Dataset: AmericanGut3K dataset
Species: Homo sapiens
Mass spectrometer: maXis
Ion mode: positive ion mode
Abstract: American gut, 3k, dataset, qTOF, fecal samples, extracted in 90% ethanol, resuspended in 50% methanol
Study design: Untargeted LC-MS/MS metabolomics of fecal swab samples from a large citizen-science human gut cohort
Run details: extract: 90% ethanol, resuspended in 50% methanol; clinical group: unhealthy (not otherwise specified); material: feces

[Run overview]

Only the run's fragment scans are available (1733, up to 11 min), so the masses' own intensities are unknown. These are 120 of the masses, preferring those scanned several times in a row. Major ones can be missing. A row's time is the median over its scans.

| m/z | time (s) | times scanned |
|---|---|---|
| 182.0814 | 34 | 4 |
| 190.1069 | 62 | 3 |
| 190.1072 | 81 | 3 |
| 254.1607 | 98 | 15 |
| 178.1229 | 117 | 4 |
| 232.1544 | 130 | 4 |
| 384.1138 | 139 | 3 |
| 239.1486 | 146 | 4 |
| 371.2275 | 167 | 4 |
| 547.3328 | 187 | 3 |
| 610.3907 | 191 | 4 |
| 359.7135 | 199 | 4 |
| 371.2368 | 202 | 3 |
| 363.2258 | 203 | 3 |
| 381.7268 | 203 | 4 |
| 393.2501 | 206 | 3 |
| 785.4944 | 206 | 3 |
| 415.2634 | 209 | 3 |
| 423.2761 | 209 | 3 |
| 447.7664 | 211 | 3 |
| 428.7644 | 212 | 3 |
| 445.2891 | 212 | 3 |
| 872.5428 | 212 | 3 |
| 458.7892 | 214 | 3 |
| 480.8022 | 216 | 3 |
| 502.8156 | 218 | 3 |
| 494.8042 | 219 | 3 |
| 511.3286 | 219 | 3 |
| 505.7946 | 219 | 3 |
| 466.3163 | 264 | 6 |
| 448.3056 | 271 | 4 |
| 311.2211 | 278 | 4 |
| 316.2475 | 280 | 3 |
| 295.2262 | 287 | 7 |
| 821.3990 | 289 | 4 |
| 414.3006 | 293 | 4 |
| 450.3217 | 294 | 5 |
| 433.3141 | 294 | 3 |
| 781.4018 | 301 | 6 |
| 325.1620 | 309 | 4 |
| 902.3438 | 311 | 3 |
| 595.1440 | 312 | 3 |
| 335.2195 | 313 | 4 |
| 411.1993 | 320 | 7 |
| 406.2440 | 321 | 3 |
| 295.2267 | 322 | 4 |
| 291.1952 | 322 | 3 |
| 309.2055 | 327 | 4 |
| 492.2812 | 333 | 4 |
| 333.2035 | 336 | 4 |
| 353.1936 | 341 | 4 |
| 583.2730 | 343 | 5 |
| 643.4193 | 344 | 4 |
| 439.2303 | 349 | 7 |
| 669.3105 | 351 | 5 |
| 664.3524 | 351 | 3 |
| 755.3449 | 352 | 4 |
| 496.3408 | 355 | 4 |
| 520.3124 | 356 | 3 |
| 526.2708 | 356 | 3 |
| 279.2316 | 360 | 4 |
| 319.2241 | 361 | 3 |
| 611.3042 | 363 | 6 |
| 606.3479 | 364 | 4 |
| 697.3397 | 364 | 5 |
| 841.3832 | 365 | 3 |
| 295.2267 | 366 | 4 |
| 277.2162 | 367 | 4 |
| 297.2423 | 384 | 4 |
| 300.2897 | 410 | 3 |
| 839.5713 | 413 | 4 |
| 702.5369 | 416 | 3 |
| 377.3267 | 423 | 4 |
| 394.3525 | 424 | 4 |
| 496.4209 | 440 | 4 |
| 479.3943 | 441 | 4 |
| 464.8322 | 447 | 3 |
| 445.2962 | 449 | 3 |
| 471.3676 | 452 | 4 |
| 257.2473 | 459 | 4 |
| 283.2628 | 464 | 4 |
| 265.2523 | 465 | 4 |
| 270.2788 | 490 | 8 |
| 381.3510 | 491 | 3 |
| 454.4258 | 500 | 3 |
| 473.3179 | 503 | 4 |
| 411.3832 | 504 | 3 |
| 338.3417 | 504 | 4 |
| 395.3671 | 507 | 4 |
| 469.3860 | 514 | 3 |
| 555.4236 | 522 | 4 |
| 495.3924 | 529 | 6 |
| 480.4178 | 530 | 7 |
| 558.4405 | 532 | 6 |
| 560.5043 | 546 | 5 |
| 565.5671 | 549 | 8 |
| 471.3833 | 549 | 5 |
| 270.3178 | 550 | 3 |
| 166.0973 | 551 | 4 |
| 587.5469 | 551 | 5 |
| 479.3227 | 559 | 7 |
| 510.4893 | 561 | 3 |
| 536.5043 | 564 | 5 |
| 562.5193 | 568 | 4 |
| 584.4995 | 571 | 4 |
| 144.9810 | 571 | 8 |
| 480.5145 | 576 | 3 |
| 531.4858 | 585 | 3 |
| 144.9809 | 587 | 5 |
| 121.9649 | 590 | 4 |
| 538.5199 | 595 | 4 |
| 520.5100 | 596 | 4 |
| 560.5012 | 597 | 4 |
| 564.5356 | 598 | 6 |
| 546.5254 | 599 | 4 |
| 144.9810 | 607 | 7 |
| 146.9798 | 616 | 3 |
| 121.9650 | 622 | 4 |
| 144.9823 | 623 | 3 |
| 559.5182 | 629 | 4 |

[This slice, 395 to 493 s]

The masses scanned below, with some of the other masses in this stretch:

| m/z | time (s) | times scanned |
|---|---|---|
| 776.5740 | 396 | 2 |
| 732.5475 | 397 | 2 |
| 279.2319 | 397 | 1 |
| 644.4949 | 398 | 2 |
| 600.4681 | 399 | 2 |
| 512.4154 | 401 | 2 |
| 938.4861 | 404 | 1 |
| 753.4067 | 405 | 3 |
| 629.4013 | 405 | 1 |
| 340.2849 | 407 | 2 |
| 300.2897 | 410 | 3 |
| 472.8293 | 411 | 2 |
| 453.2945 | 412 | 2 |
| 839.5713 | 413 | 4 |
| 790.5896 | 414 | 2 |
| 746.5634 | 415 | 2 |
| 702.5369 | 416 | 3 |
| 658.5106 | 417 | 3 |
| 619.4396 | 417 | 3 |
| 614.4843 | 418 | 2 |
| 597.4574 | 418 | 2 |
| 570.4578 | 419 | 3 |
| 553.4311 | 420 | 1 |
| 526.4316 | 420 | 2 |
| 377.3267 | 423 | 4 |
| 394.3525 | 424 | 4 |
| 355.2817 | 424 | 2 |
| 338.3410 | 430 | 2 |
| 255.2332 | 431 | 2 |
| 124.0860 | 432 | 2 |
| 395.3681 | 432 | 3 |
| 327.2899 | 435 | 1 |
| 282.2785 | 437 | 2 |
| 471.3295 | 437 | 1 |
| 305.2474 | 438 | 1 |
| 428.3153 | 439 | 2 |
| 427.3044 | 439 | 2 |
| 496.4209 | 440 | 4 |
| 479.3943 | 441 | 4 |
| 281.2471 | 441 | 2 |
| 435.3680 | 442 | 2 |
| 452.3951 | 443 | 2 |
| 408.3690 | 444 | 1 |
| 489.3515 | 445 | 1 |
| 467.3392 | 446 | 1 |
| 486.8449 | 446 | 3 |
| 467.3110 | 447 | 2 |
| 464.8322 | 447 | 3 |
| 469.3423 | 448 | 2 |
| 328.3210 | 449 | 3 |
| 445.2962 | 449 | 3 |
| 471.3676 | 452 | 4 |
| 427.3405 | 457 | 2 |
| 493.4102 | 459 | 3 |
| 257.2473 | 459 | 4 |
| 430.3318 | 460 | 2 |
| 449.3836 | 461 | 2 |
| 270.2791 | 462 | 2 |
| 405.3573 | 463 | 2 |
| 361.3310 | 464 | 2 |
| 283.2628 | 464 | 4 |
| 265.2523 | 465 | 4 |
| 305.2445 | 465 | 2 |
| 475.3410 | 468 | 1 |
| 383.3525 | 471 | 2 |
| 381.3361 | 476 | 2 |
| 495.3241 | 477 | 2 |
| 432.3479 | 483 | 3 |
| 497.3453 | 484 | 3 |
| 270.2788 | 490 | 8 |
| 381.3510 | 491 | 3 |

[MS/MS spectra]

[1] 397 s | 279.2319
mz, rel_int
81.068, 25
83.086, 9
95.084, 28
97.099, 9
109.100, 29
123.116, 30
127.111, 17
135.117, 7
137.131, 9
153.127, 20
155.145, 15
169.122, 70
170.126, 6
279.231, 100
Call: The ion is C18H31O2+.
Fragment ions: 279.231: C18H31O2+ precursor | 169.122: C10H17O2+ (loss of C8H14) | 153.127: C10H17O+ (loss of C8H14O) | 135.117: C10H15+ (loss of C8H16O2) | 127.111: C8H15O+ (loss of C10H16O) | 123.116: C9H15+ (loss of C9H16O2) | 95.084: C7H11+ (loss of C11H20O2) | 83.086: C6H11+ (loss of C12H20O2)

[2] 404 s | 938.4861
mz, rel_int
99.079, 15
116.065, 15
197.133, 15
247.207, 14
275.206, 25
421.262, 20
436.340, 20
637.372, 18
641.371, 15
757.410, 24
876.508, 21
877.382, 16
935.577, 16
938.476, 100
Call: Best ion formula, uncertain: C46H74NaO18+. What was isolated is the M+1 isotope of that ion.

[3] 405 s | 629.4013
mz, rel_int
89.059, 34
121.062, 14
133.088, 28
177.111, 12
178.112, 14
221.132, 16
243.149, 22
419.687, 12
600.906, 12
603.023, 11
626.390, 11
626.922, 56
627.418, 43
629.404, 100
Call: Low-mass fragments fit 89.059 C4H9O2+.

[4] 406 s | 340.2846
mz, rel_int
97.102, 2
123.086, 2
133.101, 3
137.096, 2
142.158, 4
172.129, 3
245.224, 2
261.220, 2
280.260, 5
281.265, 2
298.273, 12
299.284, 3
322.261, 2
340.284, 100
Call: The ion is C20H38NO3+.
Fragment ions: 340.284: C20H38NO3+ precursor | 298.273: C18H36NO2+ (loss of C2H2O) | 261.220: C18H29O+ | 245.224: C18H29+ | 142.158: C9H20N+ (loss of C11H18O3) | 137.096: C9H13O+

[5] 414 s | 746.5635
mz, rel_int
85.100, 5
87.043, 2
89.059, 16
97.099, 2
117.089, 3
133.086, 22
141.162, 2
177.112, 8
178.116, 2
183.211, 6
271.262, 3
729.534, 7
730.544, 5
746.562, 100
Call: Likely formula C37H76O13 ([M+NH4]+, ion C37H80NO13+). Likely class: Organooxygen compounds.
Fragment ions: 746.562: C37H80NO13+ precursor | 729.534: C37H77O13+ (loss of NH3) | 271.262: C17H35O2+ | 89.059: C4H9O2+
Candidates for C37H76O13 [M+NH4]+, with the chance of each: CCCCCCCCCCCCCOCCOCCOCCOCCOCCOCCOCCOCCOCCOCCOCCOCCO 34% | CC(C)CCCCCCCCCCOCCOCCOCCOCCOCCOCCOCCOCCOCCOCCOCCOCCO 6% | not listed 60%

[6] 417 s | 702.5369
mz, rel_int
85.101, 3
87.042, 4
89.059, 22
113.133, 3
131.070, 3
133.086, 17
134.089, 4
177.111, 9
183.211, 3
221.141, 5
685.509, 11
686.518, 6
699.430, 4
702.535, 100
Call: The ion is C35H76NO12+.
Fragment ions: 702.535: C35H76NO12+ precursor | 685.509: C35H73O12+ (loss of NH3) | 131.070: C6H11O3+ | 89.059: C4H9O2+ | 85.101: C6H13+

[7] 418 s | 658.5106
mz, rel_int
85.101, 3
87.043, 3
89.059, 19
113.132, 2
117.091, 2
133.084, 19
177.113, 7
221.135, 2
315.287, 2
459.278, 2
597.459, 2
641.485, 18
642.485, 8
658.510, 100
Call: The ion is C33H72NO11+. Likely class: Organooxygen compounds.
Fragment ions: 658.510: C33H72NO11+ precursor | 459.278: C20H43O11+ (loss of C13H29N) | 315.287: C19H39O3+ | 117.091: C6H13O2+ | 113.132: C8H17+ | 89.059: C4H9O2+ | 87.043: C4H7O2+ | 85.101: C6H13+

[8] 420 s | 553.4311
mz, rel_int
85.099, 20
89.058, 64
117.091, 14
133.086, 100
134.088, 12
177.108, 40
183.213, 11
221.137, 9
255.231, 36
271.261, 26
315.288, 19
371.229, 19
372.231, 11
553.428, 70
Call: Likely formula C29H60O9 ([M+H]+, ion C29H61O9+).
Fragment ions: 553.428: C29H61O9+ precursor | 315.288: C19H39O3+ | 271.261: C17H35O2+ | 255.231: C16H31O2+ | 117.091: C6H13O2+ | 89.058: C4H9O2+
Candidates for C29H60O9 [M+H]+, with the chance of each: CCCCCCCCCCCCCOCCOCCOCCOCCOCCOCCOCCOCCO 23% | not listed 77%

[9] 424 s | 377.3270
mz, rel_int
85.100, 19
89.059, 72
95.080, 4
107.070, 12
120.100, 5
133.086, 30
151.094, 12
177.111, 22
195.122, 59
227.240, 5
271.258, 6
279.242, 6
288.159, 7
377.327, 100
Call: Likely formula C21H44O5 ([M+H]+, ion C21H45O5+).
Fragment ions: 377.327: C21H45O5+ precursor | 195.122: C8H19O5+ (loss of C13H26) | 107.070: C4H11O3+ | 85.100: C6H13+
Candidates for C21H44O5 [M+H]+, with the chance of each: 2-[2-[2-(2-tridecoxyethoxy)ethoxy]ethoxy]ethanol, CCCCCCCCCCCCCOCCOCCOCCOCCO 43% | 2-[2-[2-[2-(11-methyldodecoxy)ethoxy]ethoxy]ethoxy]ethanol, CC(C)CCCCCCCCCCOCCOCCOCCOCCO 5% | not listed 52%

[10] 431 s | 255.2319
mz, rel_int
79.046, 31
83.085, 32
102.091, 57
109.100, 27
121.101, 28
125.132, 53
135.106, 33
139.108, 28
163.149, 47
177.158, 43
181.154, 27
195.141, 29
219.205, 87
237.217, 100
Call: Likely formula C16H30O2 ([M+H]+, ion C16H31O2+). Much of the strong signal is not assigned to this ion.

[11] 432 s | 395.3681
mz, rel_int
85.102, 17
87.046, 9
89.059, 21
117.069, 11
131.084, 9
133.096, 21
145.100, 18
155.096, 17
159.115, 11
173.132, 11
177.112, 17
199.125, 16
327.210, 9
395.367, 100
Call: Best ion formula, uncertain: C29H47+. A better scan would help confirm this.

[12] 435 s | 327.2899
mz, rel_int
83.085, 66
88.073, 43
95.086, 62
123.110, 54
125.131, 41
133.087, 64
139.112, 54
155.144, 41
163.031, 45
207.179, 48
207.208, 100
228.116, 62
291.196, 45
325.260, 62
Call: Best ion formula, uncertain: C20H39O3+. A better scan would help confirm this.

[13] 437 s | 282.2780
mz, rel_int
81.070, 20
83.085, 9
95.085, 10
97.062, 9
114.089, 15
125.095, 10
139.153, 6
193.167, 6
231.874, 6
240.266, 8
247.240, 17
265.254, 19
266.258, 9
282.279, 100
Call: The ion is C18H36NO+.

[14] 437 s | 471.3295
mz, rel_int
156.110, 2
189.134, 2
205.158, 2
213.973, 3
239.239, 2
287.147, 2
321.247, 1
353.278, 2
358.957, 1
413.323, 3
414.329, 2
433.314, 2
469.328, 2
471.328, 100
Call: Best ion formula, uncertain: C24H48NaO7+. This ion alone may not settle the call.

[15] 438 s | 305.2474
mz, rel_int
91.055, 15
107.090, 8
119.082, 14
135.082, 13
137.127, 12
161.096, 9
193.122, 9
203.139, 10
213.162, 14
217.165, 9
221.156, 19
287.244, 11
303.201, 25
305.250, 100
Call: No confident match or formula.

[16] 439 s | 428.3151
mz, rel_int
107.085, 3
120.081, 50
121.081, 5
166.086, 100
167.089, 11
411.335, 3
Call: A weak lead: FA 18:2 amide of phenylalanine, C27H41NO3, [M+H]+.
Fragment ions: 166.086: C9H12NO2+ | 120.081: C8H10N+

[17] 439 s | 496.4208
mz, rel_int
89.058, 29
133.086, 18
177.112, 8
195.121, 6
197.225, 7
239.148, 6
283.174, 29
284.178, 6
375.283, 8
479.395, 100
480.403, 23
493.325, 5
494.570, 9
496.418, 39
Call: [M+NH4]+ of C26H54O7; a weak lead is 3,6,9,12,15,18-Hexaoxadotriacontan-1-ol, CCCCCCCCCCCCCCOCCOCCOCCOCCOCCOCCO or something close to it. Likely class: Organooxygen compounds.
Fragment ions: 496.418: C26H58NO7+ precursor | 479.395: C26H55O7+ (loss of NH3) | 283.174: C12H27O7+ | 239.148: C10H23O6+ | 197.225: C14H29+ | 195.121: C8H19O5+

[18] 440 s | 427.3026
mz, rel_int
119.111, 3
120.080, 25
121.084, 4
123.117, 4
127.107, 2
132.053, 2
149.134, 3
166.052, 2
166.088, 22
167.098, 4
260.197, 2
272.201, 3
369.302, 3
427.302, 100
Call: Low-mass fragments fit 123.117 C9H15+, 120.080 C8H10N+.

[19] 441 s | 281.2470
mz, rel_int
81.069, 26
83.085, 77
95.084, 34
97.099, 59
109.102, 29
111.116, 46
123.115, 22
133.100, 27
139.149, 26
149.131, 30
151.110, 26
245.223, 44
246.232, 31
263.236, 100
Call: The ion is C18H33O2+. A better scan would help confirm this.
Fragment ions: 263.236: C18H31O+ (loss of H2O) | 246.232: C18H30+• | 149.131: C11H17+ (loss of C7H16O2) | 111.116: C8H15+ (loss of C10H18O2) | 83.085: C6H11+ (loss of C12H22O2) | 81.069: C6H9+

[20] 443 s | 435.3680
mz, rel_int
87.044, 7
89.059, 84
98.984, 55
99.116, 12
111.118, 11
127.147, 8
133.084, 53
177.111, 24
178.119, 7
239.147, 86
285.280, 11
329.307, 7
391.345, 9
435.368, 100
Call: Likely formula C24H50O6 ([M+H]+, ion C24H51O6+).
Fragment ions: 435.368: C24H51O6+ precursor | 239.147: C10H23O6+ (loss of C14H28) | 127.147: C9H19+ | 99.116: C7H15+ | 87.044: C4H7O2+
Candidates for C24H50O6 [M+H]+, with the chance of each: CCCCCCCCCCCCCCOCCOCCOCCOCCOCCO 44% | not listed 56%

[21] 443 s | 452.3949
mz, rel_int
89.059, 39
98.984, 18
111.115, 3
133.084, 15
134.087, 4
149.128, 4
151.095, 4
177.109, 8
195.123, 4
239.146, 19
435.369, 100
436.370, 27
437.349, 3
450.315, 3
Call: Elutes with scan 20, and together they fit one molecule, C24H50O6, as [M+H]+ there and [M+NH4]+ here. That would make the ion C24H54NO6+.

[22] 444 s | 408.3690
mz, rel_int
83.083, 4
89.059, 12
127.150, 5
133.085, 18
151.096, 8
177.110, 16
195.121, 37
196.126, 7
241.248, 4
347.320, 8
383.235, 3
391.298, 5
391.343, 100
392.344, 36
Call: Best ion formula, uncertain: C22H50NO5+. A better scan would help confirm this.

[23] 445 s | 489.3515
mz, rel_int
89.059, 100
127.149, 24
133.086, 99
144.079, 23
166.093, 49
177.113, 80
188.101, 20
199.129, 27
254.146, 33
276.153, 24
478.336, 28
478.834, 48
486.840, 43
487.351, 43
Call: Low-mass fragments fit 144.079 C10H10N+, 89.059 C4H9O2+.

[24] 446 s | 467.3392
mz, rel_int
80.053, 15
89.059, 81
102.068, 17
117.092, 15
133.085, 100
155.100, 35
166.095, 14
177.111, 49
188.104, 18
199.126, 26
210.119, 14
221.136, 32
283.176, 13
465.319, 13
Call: Best ion formula, uncertain: C27H47O6+. A better scan would help confirm this.

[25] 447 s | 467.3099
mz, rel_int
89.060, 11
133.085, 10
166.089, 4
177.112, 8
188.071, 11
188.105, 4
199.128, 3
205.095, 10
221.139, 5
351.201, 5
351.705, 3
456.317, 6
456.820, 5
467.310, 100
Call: Best ion formula, uncertain: C23H48O7P+. A better scan would help confirm this.

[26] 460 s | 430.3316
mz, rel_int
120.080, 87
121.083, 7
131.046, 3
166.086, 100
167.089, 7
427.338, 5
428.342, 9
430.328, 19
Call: Likely formula C27H43NO3 ([M+H]+, ion C27H44NO3+).
Fragment ions: 430.328: C27H44NO3+ precursor | 166.086: C9H12NO2+ | 120.080: C8H10N+

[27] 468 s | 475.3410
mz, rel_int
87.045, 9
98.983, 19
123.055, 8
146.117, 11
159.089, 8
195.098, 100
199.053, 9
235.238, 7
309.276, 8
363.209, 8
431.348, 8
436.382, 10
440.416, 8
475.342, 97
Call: Best ion formula, uncertain: C29H47O5+. Much of the strong signal is not assigned to this ion.

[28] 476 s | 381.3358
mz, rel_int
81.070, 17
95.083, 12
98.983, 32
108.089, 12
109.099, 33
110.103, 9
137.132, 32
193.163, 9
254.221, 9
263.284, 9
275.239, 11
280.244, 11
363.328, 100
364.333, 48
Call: The ion is C24H45O3+.

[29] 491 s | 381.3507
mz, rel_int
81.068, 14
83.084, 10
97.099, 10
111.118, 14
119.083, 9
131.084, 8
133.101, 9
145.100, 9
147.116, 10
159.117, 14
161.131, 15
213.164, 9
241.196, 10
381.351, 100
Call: Best ion formula, uncertain: C28H45+.

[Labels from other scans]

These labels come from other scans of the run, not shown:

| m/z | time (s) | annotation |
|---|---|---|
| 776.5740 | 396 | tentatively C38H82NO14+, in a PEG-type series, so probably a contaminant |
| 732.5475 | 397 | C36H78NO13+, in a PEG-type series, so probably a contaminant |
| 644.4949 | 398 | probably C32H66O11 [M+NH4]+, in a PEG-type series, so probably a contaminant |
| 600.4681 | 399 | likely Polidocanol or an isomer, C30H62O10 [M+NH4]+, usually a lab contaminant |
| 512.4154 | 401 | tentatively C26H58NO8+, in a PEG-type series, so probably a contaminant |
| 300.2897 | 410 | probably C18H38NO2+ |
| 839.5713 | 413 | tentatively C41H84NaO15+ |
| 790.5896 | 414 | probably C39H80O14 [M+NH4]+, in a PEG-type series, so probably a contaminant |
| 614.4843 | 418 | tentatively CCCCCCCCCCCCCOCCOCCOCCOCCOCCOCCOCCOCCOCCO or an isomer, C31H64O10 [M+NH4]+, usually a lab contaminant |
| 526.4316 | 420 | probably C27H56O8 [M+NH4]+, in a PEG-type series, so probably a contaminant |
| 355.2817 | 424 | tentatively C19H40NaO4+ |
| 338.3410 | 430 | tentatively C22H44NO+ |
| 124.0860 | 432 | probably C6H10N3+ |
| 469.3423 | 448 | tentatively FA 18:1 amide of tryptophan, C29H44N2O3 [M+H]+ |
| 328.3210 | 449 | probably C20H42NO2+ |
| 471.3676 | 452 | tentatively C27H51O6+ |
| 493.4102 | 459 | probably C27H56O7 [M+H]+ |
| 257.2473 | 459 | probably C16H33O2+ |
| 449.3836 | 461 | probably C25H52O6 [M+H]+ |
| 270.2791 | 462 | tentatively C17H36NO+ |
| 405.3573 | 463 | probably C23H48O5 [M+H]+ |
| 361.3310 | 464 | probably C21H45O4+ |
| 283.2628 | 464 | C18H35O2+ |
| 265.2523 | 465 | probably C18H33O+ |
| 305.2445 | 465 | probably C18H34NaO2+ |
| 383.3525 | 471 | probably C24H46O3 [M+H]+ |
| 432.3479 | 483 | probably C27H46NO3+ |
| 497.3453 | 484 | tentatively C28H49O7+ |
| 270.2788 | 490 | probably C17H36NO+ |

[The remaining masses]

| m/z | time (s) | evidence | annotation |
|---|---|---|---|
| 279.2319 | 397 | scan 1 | C18H31O2+ |
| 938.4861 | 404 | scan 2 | perhaps an isotope peak of C46H74NaO18+ |
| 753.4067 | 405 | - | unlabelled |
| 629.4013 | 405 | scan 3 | unlabelled |
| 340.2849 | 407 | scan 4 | C20H38NO3+ |
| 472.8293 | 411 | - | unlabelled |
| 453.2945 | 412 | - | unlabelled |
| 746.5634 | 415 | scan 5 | probably C37H76O13 [M+NH4]+, in a PEG-type series, so probably a contaminant |
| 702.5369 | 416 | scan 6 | C35H76NO12+, in a PEG-type series, so probably a contaminant |
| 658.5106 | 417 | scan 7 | C33H72NO11+, in a PEG-type series, so probably a contaminant |
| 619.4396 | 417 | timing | probably [M+Na]+ of the molecule that gives 614.4843 (tentatively CCCCCCCCCCCCCOCCOCCOCCOCCOCCOCCOCCOCCOCCO or an isomer), usually a lab contaminant |
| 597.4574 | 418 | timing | probably [M+H]+ of the molecule that gives 614.4843 (tentatively CCCCCCCCCCCCCOCCOCCOCCOCCOCCOCCOCCOCCOCCO or an isomer), usually a lab contaminant |
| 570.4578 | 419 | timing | probably [M+NH4]+ of the molecule that gives 553.4311 (C29H60O9) |
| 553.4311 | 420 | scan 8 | probably C29H60O9 [M+H]+ |
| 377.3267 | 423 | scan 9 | probably C21H44O5 [M+H]+ |
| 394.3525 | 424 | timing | probably [M+NH4]+ of the molecule that gives 377.3267 (C21H44O5) |
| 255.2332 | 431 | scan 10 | probably C16H30O2 [M+H]+ (the spectrum may be mixed) |
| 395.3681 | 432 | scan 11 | tentatively C29H47+ |
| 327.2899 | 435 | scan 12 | tentatively C20H39O3+ |
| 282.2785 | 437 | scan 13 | probably C18H36NO+ |
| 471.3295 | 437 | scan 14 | tentatively C24H48NaO7+ |
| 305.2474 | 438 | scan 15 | unlabelled |
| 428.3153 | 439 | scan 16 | tentatively FA 18:2 amide of phenylalanine, C27H41NO3 [M+H]+ |
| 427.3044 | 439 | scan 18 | unlabelled |
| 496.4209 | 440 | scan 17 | tentatively 3,6,9,12,15,18-Hexaoxadotriacontan-1-ol or an isomer, C26H54O7 [M+NH4]+, usually a lab contaminant |
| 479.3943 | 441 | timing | probably [M+H]+ of the molecule that gives 496.4209 (tentatively 3,6,9,12,15,18-Hexaoxadotriacontan-1-ol or an isomer), usually a lab contaminant |
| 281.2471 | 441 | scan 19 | probably C18H33O2+ |
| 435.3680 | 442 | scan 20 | probably C24H50O6 [M+H]+ |
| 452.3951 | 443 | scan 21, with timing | probably [M+NH4]+ of the molecule that gives 435.3680 (C24H50O6) |
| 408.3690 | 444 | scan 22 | tentatively C22H50NO5+ |
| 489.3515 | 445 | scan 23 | unlabelled |
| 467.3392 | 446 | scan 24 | tentatively C27H47O6+ |
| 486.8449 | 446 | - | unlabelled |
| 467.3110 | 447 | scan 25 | tentatively C23H48O7P+ |
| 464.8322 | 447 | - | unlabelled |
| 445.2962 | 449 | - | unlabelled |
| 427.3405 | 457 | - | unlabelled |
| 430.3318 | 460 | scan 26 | probably C27H43NO3 [M+H]+ |
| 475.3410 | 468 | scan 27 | tentatively C29H47O5+ (the spectrum may be mixed) |
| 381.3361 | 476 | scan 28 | probably C24H45O3+ |
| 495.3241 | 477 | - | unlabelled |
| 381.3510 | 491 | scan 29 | tentatively C28H45+ |

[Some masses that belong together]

- At 418 s, 3 masses probably come from one molecule, tentatively CCCCCCCCCCCCCOCCOCCOCCOCCOCCOCCOCCOCCOCCO or an isomer (C31H64O10), usually a lab contaminant: 614.4843 [M+NH4]+, 597.4574 [M+H]+ and 619.4396 [M+Na]+.
- At 420 s, 2 masses probably come from one molecule, C29H60O9: 553.4311 [M+H]+ and 570.4578 [M+NH4]+.
- At 423 s, 2 masses probably come from one molecule, C21H44O5: 377.3267 [M+H]+ and 394.3525 [M+NH4]+.
- At 440 s, 2 masses probably come from one molecule, tentatively 3,6,9,12,15,18-Hexaoxadotriacontan-1-ol or an isomer (C26H54O7), usually a lab contaminant: 496.4209 [M+NH4]+ and 479.3943 [M+H]+.
- At 442 s, 2 masses probably come from one molecule, C24H50O6: 435.3680 [M+H]+ and 452.3951 [M+NH4]+.